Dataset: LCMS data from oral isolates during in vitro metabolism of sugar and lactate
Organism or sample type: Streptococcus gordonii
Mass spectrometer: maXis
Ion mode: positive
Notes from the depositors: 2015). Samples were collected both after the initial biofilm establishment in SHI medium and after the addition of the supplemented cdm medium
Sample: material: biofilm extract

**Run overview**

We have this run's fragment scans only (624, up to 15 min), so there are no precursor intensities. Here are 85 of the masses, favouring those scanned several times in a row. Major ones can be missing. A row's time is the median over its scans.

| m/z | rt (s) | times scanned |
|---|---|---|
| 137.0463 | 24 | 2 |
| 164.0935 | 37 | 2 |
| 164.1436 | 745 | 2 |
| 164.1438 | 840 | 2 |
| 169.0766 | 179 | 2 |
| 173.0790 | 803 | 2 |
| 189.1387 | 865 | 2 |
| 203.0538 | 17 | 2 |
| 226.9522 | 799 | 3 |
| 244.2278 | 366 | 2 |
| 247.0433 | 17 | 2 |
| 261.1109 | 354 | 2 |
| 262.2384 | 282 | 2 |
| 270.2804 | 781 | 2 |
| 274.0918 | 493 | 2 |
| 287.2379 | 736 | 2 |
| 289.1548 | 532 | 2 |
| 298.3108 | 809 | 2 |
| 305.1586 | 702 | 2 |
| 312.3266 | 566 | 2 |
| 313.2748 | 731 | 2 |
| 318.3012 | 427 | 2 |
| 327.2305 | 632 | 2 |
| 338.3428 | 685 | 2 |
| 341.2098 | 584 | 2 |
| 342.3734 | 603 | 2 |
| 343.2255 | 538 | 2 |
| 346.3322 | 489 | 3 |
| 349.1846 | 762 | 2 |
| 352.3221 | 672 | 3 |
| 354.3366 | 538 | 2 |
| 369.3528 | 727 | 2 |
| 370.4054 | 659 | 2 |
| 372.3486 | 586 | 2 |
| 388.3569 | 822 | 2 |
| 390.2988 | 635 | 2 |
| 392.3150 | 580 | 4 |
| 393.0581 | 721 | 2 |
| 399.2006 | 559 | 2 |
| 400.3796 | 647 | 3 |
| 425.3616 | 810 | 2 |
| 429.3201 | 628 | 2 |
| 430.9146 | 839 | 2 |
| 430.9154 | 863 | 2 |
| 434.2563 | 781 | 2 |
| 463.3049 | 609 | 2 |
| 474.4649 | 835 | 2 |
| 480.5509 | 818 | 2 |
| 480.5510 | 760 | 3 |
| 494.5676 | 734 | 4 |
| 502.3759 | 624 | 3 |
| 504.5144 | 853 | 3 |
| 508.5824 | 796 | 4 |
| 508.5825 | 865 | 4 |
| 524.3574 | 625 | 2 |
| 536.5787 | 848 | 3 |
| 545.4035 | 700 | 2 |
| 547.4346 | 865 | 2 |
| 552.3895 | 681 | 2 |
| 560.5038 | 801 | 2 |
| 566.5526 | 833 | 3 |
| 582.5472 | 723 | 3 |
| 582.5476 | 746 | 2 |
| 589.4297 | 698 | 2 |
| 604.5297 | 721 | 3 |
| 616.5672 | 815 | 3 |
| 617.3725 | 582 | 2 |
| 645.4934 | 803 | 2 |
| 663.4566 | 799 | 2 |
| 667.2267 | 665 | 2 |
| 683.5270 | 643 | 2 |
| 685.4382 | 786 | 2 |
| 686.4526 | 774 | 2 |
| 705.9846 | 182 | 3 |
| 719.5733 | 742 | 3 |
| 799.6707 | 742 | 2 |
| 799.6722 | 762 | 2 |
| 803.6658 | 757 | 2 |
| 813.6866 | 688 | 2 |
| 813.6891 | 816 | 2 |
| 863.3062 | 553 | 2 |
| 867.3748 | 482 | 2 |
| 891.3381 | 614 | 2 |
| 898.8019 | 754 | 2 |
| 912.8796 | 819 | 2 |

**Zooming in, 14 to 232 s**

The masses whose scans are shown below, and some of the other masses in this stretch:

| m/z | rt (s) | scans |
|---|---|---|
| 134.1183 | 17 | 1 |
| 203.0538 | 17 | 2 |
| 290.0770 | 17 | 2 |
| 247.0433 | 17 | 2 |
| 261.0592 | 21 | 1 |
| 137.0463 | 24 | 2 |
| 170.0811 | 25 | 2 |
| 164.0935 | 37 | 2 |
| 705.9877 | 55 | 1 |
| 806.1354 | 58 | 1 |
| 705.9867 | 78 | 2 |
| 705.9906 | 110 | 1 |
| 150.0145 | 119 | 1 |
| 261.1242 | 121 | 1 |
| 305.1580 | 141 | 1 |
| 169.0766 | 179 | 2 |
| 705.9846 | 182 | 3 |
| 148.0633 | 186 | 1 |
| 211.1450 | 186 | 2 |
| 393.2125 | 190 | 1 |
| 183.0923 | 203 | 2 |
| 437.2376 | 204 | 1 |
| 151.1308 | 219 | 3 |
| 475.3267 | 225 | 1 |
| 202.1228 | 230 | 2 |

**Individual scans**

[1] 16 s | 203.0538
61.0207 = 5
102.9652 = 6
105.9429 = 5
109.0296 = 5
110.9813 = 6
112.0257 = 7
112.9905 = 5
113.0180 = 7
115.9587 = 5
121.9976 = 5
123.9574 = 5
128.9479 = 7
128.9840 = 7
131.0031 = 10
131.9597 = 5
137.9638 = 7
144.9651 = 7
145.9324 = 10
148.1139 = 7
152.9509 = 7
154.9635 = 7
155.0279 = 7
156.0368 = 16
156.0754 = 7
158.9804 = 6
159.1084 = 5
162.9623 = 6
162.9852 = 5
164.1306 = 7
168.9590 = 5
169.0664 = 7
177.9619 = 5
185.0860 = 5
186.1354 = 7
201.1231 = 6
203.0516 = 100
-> Mass differences fit H2S to 169.0664. No formula scored well. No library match.

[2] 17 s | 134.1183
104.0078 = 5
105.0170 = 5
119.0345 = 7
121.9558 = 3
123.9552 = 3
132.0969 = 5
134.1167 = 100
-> Ion formula probably C6H16NO2+.

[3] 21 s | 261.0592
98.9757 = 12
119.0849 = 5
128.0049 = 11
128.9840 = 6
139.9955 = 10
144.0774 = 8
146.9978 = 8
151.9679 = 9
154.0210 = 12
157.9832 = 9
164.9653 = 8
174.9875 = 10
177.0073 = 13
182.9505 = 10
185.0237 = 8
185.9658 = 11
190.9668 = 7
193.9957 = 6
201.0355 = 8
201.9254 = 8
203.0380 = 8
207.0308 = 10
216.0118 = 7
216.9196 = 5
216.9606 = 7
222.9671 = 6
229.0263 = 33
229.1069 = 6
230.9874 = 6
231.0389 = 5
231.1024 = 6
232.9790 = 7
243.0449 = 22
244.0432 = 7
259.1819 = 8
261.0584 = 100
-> Mass differences fit H2O to 243.0449, C2H4O2 to 201.0355. No formula scored well. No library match.

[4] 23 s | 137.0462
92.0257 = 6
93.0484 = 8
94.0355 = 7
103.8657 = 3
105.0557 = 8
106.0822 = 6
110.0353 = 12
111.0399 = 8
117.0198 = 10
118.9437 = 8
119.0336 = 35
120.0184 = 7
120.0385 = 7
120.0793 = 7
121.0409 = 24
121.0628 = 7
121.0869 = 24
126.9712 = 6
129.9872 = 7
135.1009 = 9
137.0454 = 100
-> Ion C5H5N4O+, likely [M+H]+ of C5H4N4O; structure open.

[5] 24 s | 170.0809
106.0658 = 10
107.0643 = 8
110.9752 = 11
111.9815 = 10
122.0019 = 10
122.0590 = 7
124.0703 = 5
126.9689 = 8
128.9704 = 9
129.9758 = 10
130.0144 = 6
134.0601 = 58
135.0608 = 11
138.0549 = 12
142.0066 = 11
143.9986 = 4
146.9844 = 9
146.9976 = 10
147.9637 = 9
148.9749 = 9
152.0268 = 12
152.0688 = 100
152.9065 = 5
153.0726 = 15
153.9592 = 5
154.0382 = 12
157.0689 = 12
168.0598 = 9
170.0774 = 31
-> Ion C8H12NO3+, likely [M+H]+ of C8H11NO3; structure open.
Structure candidates for C8H11NO3 [M+H]+, most likely first: pyridoxine, Cc1ncc(CO)c(CO)c1O (24%); 2,5-bis(hydroxymethyl)-4-methylpyridin-3-ol, Cc1c(CO)cnc(CO)c1O (4%); something else (72%)
Assigned peaks: 152.0688 C8H10NO2+ (loss of H2O); 138.0549 C7H8NO2+ (loss of CH4O); 134.0601 C8H8NO+ (loss of 2 H2O); 122.0590 C7H8NO+ (loss of CH4O2); 106.0658 C7H8N+ (loss of CH2O2 + H2O)

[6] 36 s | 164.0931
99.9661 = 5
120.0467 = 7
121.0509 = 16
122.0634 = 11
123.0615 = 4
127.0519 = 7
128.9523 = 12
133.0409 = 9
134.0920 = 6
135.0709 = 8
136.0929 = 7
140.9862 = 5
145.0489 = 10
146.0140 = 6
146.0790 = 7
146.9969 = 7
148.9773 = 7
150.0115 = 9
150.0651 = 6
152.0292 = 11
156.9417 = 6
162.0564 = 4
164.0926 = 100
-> [M+H]+ of C7H9N5, probably 6-dimethylaminopurine, CN(C)c1ncnc2nc[nH]c12.

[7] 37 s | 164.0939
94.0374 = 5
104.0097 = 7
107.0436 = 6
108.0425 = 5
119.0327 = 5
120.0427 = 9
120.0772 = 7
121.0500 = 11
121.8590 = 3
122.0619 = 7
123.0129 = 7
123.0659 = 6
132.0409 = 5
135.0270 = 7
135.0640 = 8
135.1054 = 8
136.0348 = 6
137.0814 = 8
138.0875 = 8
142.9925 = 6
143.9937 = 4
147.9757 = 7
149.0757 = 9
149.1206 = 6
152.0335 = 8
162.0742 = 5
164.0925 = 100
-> Composition C7H10N5+; not identified further.

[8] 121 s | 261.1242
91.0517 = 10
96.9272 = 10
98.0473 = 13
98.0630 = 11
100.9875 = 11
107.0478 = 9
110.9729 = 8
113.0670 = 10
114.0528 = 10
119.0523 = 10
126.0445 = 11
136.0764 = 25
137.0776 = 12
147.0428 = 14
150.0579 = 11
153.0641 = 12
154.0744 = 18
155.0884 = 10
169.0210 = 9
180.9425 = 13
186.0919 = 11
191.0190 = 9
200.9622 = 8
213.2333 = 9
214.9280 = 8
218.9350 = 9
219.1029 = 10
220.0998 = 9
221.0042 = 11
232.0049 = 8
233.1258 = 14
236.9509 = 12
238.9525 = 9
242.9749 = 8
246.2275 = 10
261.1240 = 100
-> Ion formula probably C14H17N2O3+.

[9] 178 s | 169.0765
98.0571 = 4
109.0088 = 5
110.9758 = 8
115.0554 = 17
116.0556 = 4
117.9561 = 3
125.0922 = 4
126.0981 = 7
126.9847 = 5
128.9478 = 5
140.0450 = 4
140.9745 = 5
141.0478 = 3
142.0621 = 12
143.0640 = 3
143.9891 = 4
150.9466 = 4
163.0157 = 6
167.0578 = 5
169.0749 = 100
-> Ion C11H9N2+, likely [M+H]+ of C11H8N2; structure open.

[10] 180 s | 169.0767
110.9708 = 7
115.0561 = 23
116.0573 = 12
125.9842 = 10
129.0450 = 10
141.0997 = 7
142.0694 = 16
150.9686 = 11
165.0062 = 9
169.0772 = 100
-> Ion C11H9N2+, likely [M+H]+ of C11H8N2; structure open.

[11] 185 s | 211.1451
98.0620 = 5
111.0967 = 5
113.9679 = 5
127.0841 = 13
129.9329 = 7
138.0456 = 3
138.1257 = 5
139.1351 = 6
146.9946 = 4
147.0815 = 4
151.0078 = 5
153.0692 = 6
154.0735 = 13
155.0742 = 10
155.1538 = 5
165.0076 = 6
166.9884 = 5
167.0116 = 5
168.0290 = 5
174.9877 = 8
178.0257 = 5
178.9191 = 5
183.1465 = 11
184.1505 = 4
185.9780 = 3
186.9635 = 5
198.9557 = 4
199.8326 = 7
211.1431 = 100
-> Tentatively Cyclo(proline-leucine), CC(C)CC1NC(=O)C2CCCN2C1=O or a related isomer (C11H18N2O2, [M+H]+).

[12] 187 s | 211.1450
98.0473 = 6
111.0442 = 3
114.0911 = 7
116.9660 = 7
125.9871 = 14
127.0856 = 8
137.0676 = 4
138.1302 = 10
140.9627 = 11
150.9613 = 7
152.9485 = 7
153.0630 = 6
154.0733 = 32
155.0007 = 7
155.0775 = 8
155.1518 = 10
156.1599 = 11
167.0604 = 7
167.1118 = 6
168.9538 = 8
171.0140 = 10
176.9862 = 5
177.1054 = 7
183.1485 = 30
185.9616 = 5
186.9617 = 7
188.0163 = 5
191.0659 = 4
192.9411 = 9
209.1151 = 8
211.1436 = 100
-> Tentatively Cyclo(proline-leucine), CC(C)CC1NC(=O)C2CCCN2C1=O or a related isomer (C11H18N2O2, [M+H]+).

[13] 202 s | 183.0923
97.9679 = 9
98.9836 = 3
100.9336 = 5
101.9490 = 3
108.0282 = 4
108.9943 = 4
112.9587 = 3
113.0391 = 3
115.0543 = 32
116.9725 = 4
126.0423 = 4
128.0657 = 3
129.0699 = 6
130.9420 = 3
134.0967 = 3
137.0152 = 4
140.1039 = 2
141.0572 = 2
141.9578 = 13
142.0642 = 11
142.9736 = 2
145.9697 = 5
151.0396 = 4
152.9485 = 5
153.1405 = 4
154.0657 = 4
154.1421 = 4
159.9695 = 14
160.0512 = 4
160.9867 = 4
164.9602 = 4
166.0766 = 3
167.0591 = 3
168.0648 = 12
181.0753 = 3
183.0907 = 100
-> Ion formula probably C12H11N2+.

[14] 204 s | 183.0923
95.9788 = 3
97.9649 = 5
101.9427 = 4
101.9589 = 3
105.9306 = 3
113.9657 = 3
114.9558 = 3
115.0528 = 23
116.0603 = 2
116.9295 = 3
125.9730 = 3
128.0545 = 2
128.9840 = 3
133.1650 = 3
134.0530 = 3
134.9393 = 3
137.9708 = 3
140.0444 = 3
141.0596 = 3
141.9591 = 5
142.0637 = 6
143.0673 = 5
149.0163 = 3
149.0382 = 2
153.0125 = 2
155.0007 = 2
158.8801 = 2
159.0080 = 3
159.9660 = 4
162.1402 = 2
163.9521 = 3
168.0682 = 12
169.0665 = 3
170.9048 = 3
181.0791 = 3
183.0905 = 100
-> Ion C12H11N2+, likely [M+H]+ of C12H10N2; structure open.

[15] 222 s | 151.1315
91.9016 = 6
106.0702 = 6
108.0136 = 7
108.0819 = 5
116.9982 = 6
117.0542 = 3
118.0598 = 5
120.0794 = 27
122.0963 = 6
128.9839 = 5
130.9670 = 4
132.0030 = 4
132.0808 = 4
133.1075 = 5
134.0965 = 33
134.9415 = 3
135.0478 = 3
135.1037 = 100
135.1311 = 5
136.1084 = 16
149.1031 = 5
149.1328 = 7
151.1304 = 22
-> No formula scored well. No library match.

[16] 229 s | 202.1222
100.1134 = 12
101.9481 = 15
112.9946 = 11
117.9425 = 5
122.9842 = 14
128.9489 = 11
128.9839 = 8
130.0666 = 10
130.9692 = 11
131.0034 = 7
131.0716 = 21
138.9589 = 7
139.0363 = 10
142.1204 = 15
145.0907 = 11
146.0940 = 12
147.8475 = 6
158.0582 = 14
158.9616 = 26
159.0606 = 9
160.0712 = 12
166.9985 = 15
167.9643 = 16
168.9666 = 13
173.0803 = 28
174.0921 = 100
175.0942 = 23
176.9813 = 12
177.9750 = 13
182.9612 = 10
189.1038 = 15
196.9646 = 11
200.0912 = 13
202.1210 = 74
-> Composition C13H16NO+; not identified further. This scan alone may not settle the call. Much of the strong signal is not assigned to this ion.

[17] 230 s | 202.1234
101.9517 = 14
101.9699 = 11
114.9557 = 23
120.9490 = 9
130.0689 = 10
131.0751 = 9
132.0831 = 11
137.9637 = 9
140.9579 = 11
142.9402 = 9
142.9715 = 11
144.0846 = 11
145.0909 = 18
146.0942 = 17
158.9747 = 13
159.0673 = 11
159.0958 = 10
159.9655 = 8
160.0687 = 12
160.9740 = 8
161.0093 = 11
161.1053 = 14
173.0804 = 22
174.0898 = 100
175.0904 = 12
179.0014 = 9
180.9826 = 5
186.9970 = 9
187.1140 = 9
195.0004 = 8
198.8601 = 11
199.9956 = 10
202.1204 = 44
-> Ion formula probably C13H16NO+. Much of the strong signal is not assigned to this ion.

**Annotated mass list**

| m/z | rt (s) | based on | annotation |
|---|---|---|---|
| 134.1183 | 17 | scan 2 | tentatively C6H16NO2+ |
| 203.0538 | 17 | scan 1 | no label |
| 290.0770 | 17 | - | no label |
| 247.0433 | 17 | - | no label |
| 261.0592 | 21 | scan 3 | no label |
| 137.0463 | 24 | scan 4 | probably C5H4N4O [M+H]+ |
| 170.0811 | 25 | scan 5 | probably C8H11NO3 [M+H]+ |
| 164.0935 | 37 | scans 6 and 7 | likely 6-dimethylaminopurine, C7H9N5 [M+H]+ |
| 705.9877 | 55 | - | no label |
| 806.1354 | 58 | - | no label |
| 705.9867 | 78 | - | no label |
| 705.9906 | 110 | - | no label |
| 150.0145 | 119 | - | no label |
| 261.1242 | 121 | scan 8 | tentatively C14H17N2O3+ |
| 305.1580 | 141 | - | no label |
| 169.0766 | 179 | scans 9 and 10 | probably C11H8N2 [M+H]+ |
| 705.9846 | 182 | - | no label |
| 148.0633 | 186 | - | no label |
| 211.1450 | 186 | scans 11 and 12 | tentatively Cyclo(proline-leucine) or an isomer, C11H18N2O2 [M+H]+ |
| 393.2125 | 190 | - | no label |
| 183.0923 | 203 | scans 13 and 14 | probably C12H10N2 [M+H]+ |
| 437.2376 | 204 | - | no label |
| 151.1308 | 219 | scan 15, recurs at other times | no label (perhaps background, or a peak's tail) |
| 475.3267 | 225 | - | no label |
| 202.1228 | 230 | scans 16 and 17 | probably C13H16NO+ (the spectrum may be mixed) |